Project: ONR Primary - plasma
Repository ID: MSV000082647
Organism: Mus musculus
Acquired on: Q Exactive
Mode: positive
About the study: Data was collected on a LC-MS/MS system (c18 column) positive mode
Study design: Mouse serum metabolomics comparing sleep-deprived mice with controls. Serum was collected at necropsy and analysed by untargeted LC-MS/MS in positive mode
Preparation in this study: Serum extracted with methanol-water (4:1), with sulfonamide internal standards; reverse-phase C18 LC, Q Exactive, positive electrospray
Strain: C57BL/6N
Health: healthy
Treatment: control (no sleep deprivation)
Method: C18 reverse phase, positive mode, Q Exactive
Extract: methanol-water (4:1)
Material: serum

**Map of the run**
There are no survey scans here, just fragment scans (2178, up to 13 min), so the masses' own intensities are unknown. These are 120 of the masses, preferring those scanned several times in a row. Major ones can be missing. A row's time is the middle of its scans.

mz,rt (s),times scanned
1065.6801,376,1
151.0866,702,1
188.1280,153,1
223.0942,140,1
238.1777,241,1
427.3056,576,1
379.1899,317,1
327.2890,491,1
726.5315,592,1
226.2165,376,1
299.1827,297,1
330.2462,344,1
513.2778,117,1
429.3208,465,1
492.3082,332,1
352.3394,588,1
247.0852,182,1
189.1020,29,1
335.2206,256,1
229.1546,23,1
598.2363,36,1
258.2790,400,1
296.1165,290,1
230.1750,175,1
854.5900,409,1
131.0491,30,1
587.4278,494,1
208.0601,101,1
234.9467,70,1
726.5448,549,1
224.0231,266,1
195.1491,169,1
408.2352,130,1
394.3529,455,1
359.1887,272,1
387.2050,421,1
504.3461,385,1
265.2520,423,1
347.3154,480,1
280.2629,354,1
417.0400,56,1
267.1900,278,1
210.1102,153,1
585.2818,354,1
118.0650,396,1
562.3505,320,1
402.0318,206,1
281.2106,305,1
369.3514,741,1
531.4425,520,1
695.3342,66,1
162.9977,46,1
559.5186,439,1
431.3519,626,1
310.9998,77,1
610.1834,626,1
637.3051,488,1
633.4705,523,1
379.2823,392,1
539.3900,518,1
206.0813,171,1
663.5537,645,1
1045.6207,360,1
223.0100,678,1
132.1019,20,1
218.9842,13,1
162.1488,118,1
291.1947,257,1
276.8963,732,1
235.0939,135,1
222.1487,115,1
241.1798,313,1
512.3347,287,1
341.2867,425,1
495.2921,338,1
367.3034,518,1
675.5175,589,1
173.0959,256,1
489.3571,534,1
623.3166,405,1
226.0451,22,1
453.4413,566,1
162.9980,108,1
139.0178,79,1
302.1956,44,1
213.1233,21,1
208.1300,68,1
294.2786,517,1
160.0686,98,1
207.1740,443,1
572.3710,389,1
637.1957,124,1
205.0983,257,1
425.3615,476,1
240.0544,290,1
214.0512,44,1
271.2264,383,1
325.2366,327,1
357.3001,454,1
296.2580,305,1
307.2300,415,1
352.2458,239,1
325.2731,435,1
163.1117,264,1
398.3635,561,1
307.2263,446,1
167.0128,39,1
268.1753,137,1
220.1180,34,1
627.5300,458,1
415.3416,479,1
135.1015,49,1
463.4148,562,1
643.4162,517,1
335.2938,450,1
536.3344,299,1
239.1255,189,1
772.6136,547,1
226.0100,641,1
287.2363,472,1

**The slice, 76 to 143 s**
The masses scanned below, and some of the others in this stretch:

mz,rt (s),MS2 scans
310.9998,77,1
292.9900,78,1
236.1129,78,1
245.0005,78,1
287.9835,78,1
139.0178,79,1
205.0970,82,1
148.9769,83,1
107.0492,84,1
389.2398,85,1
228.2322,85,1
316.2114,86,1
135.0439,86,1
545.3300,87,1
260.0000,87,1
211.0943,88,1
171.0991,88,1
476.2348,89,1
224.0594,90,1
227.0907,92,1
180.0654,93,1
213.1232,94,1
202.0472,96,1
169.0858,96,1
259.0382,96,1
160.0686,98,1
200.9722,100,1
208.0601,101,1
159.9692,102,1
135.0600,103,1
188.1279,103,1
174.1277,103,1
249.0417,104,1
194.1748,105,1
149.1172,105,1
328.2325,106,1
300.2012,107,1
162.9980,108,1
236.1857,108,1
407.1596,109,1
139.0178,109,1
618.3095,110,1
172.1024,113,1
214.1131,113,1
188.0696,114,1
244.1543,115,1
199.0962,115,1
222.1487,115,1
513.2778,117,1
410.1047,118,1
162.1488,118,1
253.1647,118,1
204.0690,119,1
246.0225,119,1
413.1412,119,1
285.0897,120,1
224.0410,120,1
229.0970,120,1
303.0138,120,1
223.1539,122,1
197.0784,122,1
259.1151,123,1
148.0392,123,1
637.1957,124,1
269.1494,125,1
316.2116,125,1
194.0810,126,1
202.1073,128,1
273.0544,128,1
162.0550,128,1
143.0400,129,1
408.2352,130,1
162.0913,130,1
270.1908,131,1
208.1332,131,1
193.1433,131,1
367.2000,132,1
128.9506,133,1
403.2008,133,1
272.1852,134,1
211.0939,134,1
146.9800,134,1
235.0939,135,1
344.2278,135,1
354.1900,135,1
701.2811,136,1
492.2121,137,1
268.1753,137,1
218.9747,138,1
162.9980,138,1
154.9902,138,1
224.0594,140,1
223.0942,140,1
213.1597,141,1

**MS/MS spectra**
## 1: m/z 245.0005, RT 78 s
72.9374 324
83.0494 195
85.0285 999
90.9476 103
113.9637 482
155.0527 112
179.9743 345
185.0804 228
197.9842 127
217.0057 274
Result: Reads as inorganic or metal-containing ion.

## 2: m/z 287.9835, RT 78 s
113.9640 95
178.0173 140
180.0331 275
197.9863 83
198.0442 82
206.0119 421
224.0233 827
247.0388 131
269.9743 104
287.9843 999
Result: Losses from the precursor: H2O to 269.9743. Ranked ion formulas (unconfirmed): C6H10NO8S2+, score 0.66. If C6H10NO8S2+: assigned product ions: 269.9743 C6H8NO7S2+, 224.0233 C6H10NO6S+, 206.0119 C6H8NO5S+, 180.0331 C5H10NO4S+, 178.0173 C5H8NO4S+, 113.9640 C3NO2S+.

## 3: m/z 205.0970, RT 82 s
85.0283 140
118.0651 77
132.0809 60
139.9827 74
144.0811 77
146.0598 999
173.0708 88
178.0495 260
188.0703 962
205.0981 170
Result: Formula C11H12N2O2, ion [M+H]+. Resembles Tryptophan (NC(Cc1c[nH]c2ccccc12)C(=O)O) but not peak for peak; possibly an isomer. Could also be O=C(O)CNCc1c[nH]c2ccccc12.
Peaks: m/z 118.0651 C8H8N+ loss of C3H5NO2; m/z 132.0809 C9H10N+ loss of C2H3NO2; m/z 144.0811 C10H10N+ loss of CH3NO2; m/z 146.0598 C9H8NO+ loss of C2H5NO; m/z 188.0703 C11H10NO2+ loss of NH3; m/z 205.0981 precursor

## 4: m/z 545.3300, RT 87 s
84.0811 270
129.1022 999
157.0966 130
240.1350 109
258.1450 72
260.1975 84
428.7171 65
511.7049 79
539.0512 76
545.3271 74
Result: Low-mass fragments fit 129.1022 C6H13N2O+, 84.0811 C5H10N+. Possible markers: 84.0811 (lysine or pipecolate immonium).

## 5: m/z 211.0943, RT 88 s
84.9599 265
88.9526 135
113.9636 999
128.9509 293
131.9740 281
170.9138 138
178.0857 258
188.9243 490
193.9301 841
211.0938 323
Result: Unassigned.

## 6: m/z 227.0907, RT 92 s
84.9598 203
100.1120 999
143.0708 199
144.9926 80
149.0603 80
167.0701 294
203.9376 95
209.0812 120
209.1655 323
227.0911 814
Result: Losses from the precursor: H2O to 209.0812, C2H4O2 to 167.0701. Low-mass fragments fit 143.0708 C7H11O3+.

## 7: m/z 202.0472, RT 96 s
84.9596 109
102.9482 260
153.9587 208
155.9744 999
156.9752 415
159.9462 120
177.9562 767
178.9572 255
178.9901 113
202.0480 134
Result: Ion formula C9H9NNaO3+; adduct and structure open. This ion alone may not settle the call. Much of the strong signal is not assigned to this ion.

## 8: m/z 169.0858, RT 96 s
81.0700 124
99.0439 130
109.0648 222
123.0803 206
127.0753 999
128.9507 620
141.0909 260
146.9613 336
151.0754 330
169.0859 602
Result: Ion C9H13O3+, likely [M+H]+ of C9H12O3; structure open.
Structure candidates for C9H12O3 [M+H]+, most likely first: 3-methyl-4,7-dioxooct-2-enal, CC(=O)CCC(=O)C(C)=CC=O, p=6%; 3-acetyl-4-methylhex-3-ene-2,5-dione, CC(=O)C(C)=C(C(C)=O)C(C)=O, p=5%; 4-acetylhept-3-ene-2,6-dione, CC(=O)C=C(CC(C)=O)C(C)=O, p=4%; CC(=O)C1=C(C)OC2OCCC12, p=4%; none of these, p=81%
Peaks: m/z 81.0700 C6H9+ loss of C3H4O3; m/z 99.0439 C5H7O2+ loss of C4H6O; m/z 109.0648 C7H9O+ loss of C2H4O2; m/z 123.0803 C8H11O+ loss of CH2O2; m/z 127.0753 C7H11O2+ loss of C2H2O; m/z 141.0909 C8H13O2+ loss of CO; m/z 151.0754 C9H11O2+ loss of H2O; m/z 169.0859 precursor

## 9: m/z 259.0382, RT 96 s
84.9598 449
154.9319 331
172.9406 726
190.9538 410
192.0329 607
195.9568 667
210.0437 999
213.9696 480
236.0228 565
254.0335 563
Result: Unassigned.

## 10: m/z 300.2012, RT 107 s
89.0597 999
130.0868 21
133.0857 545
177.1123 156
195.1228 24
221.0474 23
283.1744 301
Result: [M+NH4]+ of C12H26O7: Hexaethylene glycol, OCCOCCOCCOCCOCCOCCO.
Structure candidates for C12H26O7 [M+NH4]+, most likely first: Hexaethylene glycol, OCCOCCOCCOCCOCCOCCO, p=94%; none of these, p=6%
Peaks: m/z 89.0597 C4H9O2+ (piece *CCOCCO); m/z 133.0857 C6H13O3+ (piece *CCOCCOCCO); m/z 283.1744 C12H27O7+ loss of NH3

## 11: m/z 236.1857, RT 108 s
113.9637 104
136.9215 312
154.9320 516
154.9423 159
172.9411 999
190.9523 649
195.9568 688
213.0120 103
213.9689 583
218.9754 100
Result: Ion formula probably C11H26NO4+. Much of the strong signal is not assigned to this ion.

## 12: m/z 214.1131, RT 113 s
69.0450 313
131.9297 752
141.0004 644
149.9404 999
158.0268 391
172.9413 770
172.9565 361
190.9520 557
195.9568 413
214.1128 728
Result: Low-mass fragments fit 69.0450 C3H5N2+.

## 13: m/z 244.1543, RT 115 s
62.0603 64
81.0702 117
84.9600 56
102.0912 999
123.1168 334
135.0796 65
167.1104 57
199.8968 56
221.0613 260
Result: Ion formula probably C12H22NO4+.
Peaks: m/z 62.0603 C2H8NO+; m/z 81.0702 C6H9+; m/z 102.0912 C5H12NO+; m/z 123.1168 C9H15+; m/z 135.0796 C9H11O+

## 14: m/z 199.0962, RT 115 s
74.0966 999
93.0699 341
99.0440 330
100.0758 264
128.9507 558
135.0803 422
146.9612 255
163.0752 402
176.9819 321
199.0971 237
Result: Ion formula probably C10H15O4+. Much of the strong signal is not assigned to this ion.

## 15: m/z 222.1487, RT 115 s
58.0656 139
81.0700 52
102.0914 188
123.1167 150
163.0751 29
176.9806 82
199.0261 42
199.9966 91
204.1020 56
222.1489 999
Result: Ion formula C13H20NO2+; adduct and structure open.
Peaks: m/z 58.0656 C3H8N+; m/z 81.0700 C6H9+; m/z 102.0914 C5H12NO+; m/z 123.1167 C9H15+ loss of C4H5NO2; m/z 163.0751 C10H11O2+ loss of C3H9N; m/z 222.1489 precursor

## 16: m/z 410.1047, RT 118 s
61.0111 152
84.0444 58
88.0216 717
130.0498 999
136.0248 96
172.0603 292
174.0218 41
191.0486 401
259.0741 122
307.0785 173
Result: Ion C14H24N3O7S2+, likely [M+H]+ of C14H23N3O7S2; structure open.
Structure candidates for C14H23N3O7S2 [M+H]+, most likely first: CSCSCC(NC(=O)CCC(NC(C)=O)C(=O)O)C(=O)NCC(=O)O (in silico), p=21%; CSCSCC(NC(=O)C(CCC(=O)O)NC(C)=O)C(=O)NCC(=O)O, p=8%; none of these, p=71%
Peaks: m/z 61.0111 C2H5S+; m/z 84.0444 C4H6NO+; m/z 88.0216 C3H6NS+; m/z 130.0498 C5H8NO3+; m/z 172.0603 C7H10NO4+; m/z 174.0218 C6H8NO3S+; m/z 259.0741 C10H15N2O4S+; m/z 307.0785 C11H19N2O4S2+

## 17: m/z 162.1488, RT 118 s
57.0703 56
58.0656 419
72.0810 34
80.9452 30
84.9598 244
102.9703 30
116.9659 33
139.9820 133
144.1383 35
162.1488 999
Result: Low-mass fragments fit 144.1383 C8H18NO+, 72.0810 C4H10N+, 58.0656 C3H8N+, 57.0703 C4H9+.

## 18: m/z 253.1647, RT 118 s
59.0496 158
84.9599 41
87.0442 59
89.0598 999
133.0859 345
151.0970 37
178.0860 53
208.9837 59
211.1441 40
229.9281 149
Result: Ion C11H25O6+, likely [M+H]+ of C11H24O6; structure open.
Structure candidates for C11H24O6 [M+H]+, most likely first: CC(CO)OCCOCCOCCOCCO (in silico), p=11%; none of these, p=89%
Peaks: m/z 59.0496 C3H7O+; m/z 87.0442 C4H7O2+; m/z 89.0598 C4H9O2+; m/z 133.0859 C6H13O3+

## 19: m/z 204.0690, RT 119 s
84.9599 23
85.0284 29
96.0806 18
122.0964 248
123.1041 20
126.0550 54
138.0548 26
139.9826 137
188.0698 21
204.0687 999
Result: Low-mass fragments fit 126.0550 C6H8NO2+, 122.0964 C8H12N+, 96.0806 C6H10N+, 85.0284 C4H5O2+.

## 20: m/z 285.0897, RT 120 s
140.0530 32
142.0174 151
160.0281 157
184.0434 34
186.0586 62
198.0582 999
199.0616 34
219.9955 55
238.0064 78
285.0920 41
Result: Ranked ion formulas (unconfirmed): C12H17N2O4S+, score 0.18.

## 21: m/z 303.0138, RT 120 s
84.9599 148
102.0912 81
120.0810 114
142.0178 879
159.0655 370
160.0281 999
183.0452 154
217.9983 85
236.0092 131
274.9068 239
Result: Low-mass fragments fit 102.0912 C5H12NO+.

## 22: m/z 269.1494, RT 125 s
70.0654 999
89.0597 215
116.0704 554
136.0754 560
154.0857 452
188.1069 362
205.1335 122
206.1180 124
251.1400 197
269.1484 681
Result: Ion C13H21N2O4+, likely [M+H]+ of C13H20N2O4; structure open.
Peaks: m/z 70.0654 C4H8N+; m/z 89.0597 C4H9O2+; m/z 116.0704 C5H10NO2+; m/z 136.0754 C8H10NO+; m/z 154.0857 C8H12NO2+; m/z 188.1069 C12H14NO+; m/z 205.1335 C12H17N2O+ loss of CH2O2 + H2O; m/z 206.1180 C12H16NO2+ loss of CH5NO2; m/z 251.1400 C13H19N2O3+ loss of H2O; m/z 269.1484 precursor

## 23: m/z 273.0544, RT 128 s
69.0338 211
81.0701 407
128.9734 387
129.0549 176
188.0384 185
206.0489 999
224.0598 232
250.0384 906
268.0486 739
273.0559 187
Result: Probably not a sample metabolite as such: calcium adduct ion, CaC12H13N2O3+.

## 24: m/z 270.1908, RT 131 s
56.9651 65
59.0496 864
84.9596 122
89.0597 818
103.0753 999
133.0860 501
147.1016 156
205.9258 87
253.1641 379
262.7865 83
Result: [M+NH4]+ of C11H24O6: 2,5,8,11,14-Pentaoxahexadecan-16-ol, COCCOCCOCCOCCOCCO.
Structure candidates for C11H24O6 [M+NH4]+, most likely first: 2,5,8,11,14-Pentaoxahexadecan-16-ol, COCCOCCOCCOCCOCCO, p=90%; none of these, p=10%
Peaks: m/z 59.0496 C3H7O+; m/z 89.0597 C4H9O2+; m/z 103.0753 C5H11O2+ (piece *CCOCCOC); m/z 133.0860 C6H13O3+; m/z 147.1016 C7H15O3+ (piece *CCOCCOCCOC); m/z 253.1641 C11H25O6+ loss of NH3

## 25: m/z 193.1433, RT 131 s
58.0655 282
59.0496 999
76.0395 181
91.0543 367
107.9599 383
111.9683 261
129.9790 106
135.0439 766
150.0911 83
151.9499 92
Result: Ion C9H21O4+, likely [M+H]+ of C9H20O4; structure open.

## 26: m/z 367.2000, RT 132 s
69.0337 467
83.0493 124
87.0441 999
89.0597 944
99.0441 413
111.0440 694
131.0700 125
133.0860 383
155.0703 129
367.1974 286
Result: Low-mass fragments fit 155.0703 C8H11O3+, 133.0860 C6H13O3+, 111.0440 C6H7O2+, 99.0441 C5H7O2+, 89.0597 C4H9O2+, 87.0441 C4H7O2+, 83.0493 C5H7O+, 69.0337 C4H5O+. Possible markers: 133.0860 (polyethylene glycol unit), 89.0597 (polyethylene glycol unit).

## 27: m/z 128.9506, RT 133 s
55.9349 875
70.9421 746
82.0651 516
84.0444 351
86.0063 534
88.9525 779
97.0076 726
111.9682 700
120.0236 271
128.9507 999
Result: Reads as inorganic or metal-containing ion.

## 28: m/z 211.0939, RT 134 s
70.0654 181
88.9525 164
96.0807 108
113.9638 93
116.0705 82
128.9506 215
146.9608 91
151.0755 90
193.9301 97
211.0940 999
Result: Reads as inorganic or metal-containing ion. A better scan would help confirm this.

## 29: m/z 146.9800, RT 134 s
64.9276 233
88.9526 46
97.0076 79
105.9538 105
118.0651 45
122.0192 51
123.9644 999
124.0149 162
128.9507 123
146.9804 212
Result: Reads as inorganic or metal-containing ion.

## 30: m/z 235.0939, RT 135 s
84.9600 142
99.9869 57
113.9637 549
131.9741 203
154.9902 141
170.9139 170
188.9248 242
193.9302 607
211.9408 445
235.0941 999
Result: Reads as inorganic or metal-containing ion.

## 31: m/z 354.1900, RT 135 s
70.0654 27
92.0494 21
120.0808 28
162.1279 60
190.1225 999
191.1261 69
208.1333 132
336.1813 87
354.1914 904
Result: Ion C18H28NO6+; neutral C18H27NO6, RDBE 6; structure open.
Peaks: m/z 162.1279 C11H16N+; m/z 190.1225 C12H16NO+; m/z 208.1333 C12H18NO2+; m/z 336.1813 C18H26NO5+ loss of H2O; m/z 354.1914 precursor

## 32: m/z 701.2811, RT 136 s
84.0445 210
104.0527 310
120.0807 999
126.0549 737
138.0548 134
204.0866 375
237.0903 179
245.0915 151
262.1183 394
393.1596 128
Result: Low-mass fragments fit 138.0548 C7H8NO2+, 126.0549 C6H8NO2+, 120.0807 C8H10N+, 84.0445 C4H6NO+. Possible markers: 120.0807 (phenylalanine immonium), 84.0445 (glutamate or glutamine fragment). Ranked ion formulas (unconfirmed): C37H41N4O10+, score 0.15.

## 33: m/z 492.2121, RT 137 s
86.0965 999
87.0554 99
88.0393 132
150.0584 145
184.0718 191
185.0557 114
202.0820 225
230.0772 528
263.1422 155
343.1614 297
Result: Ion C19H34N5O8S+, likely [M+H]+ of C19H33N5O8S; structure open.
Structure candidates for C19H33N5O8S [M+H]+, most likely first: CSCCC(NC(=O)C(CC(C)C)NC(=O)C(CC(=O)O)NC(=O)C(N)CC(N)=O)C(=O)O (in silico), p=13%; CCC(C)C(NC(=O)C(CC(=O)O)NC(=O)C(N)CC(N)=O)C(=O)NC(CCSC)C(=O)O (in silico), p=7%; none of these, p=80%
Peaks: m/z 86.0965 C5H12N+; m/z 87.0554 C3H7N2O+; m/z 88.0393 C3H6NO2+; m/z 150.0584 C5H12NO2S+; m/z 184.0718 C7H10N3O3+; m/z 185.0557 C7H9N2O4+; m/z 202.0820 C7H12N3O4+; m/z 230.0772 C8H12N3O5+; m/z 343.1614 C14H23N4O6+

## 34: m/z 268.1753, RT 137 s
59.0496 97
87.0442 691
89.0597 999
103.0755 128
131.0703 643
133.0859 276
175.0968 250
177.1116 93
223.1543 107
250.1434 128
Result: Ion C11H26NO6+, likely [M+NH4]+ of C11H22O6; structure open.
Structure candidates for C11H22O6 [M+NH4]+, most likely first: COCCOCCOCCOCCOCC=O, p=22%; methyl 3-[2-[2-(2-methoxyethoxy)ethoxy]ethoxy]propanoate, COCCOCCOCCOCCC(=O)OC, p=14%; none of these, p=64%
Peaks: m/z 59.0496 C3H7O+; m/z 87.0442 C4H7O2+; m/z 89.0597 C4H9O2+; m/z 103.0755 C5H11O2+; m/z 131.0703 C6H11O3+; m/z 133.0859 C6H13O3+; m/z 175.0968 C8H15O4+; m/z 177.1116 C8H17O4+ loss of C3H9NO2; m/z 223.1543 C10H23O5+ loss of CH3NO

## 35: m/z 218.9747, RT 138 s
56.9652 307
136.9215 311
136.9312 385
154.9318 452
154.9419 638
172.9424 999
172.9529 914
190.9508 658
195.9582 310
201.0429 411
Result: Reads as inorganic or metal-containing ion.

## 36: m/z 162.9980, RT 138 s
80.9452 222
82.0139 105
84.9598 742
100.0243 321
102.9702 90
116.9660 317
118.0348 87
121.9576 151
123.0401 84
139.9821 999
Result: Reads as inorganic or metal-containing ion.

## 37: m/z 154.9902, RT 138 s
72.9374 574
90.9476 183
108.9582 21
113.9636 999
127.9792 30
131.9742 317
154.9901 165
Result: Reads as inorganic or metal-containing ion.

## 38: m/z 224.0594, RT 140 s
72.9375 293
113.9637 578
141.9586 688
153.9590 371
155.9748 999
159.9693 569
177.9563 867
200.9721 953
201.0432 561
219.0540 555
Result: Unassigned.

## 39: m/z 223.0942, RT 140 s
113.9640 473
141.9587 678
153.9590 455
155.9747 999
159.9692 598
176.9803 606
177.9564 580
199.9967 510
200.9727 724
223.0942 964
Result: Reads as inorganic or metal-containing ion.

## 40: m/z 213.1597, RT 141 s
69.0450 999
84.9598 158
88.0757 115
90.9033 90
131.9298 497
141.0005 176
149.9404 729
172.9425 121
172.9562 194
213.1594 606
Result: Ion formula probably C11H21N2O2+. This spectrum alone may not be enough to confirm it.

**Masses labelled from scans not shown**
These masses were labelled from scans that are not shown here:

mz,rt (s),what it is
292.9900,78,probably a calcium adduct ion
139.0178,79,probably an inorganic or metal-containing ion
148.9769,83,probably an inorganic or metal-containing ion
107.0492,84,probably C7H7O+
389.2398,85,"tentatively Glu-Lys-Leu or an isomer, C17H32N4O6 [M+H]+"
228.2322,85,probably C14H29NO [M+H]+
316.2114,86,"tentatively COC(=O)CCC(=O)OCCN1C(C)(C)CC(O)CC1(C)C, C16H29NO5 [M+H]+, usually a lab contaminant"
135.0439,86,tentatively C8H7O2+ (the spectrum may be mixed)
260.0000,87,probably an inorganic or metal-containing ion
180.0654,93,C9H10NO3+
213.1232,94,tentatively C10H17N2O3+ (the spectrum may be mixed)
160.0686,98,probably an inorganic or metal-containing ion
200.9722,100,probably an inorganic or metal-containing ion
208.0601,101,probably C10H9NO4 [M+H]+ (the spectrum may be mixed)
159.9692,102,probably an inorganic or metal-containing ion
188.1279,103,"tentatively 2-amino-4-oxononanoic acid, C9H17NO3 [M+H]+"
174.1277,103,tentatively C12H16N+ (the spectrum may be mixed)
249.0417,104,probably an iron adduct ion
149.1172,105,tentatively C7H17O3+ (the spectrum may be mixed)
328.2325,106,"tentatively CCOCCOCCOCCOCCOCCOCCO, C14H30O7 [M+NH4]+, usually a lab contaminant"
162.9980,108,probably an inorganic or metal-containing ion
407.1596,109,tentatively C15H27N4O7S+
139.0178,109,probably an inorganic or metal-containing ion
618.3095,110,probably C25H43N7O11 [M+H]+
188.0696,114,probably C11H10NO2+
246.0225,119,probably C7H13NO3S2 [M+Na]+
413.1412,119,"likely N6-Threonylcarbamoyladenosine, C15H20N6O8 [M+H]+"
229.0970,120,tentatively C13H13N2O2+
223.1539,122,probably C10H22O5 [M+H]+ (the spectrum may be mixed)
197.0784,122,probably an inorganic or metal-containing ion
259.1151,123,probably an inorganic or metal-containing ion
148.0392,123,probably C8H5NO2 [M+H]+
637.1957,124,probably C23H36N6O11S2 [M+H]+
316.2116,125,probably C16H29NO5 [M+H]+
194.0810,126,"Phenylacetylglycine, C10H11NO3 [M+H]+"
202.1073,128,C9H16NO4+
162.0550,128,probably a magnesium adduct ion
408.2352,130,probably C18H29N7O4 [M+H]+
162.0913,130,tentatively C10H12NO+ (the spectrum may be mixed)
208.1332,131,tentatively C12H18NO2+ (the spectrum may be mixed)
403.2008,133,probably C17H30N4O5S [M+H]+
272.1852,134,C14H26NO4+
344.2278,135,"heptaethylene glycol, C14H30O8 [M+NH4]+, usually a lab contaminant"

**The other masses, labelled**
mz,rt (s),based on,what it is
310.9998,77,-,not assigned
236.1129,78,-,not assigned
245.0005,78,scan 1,probably an inorganic or metal-containing ion
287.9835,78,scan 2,not assigned
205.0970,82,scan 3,"tentatively Tryptophan or an isomer, C11H12N2O2 [M+H]+"
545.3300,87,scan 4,not assigned
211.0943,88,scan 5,not assigned
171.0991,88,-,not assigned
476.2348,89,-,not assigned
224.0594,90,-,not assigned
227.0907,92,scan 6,not assigned
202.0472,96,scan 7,probably C9H9NNaO3+ (the spectrum may be mixed)
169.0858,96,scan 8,probably C9H12O3 [M+H]+
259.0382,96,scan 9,not assigned
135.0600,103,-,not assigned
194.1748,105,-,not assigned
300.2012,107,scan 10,"Hexaethylene glycol, C12H26O7 [M+NH4]+, usually a lab contaminant"
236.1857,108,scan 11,tentatively C11H26NO4+ (the spectrum may be mixed)
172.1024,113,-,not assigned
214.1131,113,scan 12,not assigned
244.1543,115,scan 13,tentatively C12H22NO4+
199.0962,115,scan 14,tentatively C10H15O4+ (the spectrum may be mixed)
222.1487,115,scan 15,C13H20NO2+
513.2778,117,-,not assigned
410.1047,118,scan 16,probably C14H23N3O7S2 [M+H]+
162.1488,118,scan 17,not assigned
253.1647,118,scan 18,probably C11H24O6 [M+H]+
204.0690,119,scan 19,not assigned
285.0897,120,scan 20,not assigned
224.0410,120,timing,probably [M+H]+ of the molecule that gives 246.0225 (C7H13NO3S2)
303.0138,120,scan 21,not assigned
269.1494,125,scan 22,probably C13H20N2O4 [M+H]+
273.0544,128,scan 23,probably a calcium adduct ion
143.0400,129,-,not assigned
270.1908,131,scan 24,"2,5,8,11,14-Pentaoxahexadecan-16-ol, C11H24O6 [M+NH4]+, usually a lab contaminant"
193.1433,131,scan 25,probably C9H20O4 [M+H]+
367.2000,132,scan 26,not assigned
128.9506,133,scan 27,probably an inorganic or metal-containing ion
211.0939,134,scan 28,probably an inorganic or metal-containing ion
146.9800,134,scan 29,probably an inorganic or metal-containing ion
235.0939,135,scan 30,probably an inorganic or metal-containing ion
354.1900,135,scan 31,C18H28NO6+
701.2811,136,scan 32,not assigned
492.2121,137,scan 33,probably C19H33N5O8S [M+H]+
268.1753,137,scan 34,probably C11H22O6 [M+NH4]+
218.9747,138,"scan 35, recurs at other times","probably an inorganic or metal-containing ion (perhaps background, or a peak's tail)"
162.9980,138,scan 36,probably an inorganic or metal-containing ion
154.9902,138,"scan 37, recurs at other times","probably an inorganic or metal-containing ion (perhaps background, or a peak's tail)"
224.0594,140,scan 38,not assigned
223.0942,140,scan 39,probably an inorganic or metal-containing ion
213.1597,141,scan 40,tentatively C11H21N2O2+

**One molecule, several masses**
- At 119 s, 2 masses probably come from one molecule, C7H13NO3S2: 246.0225 [M+Na]+ and 224.0410 [M+H]+.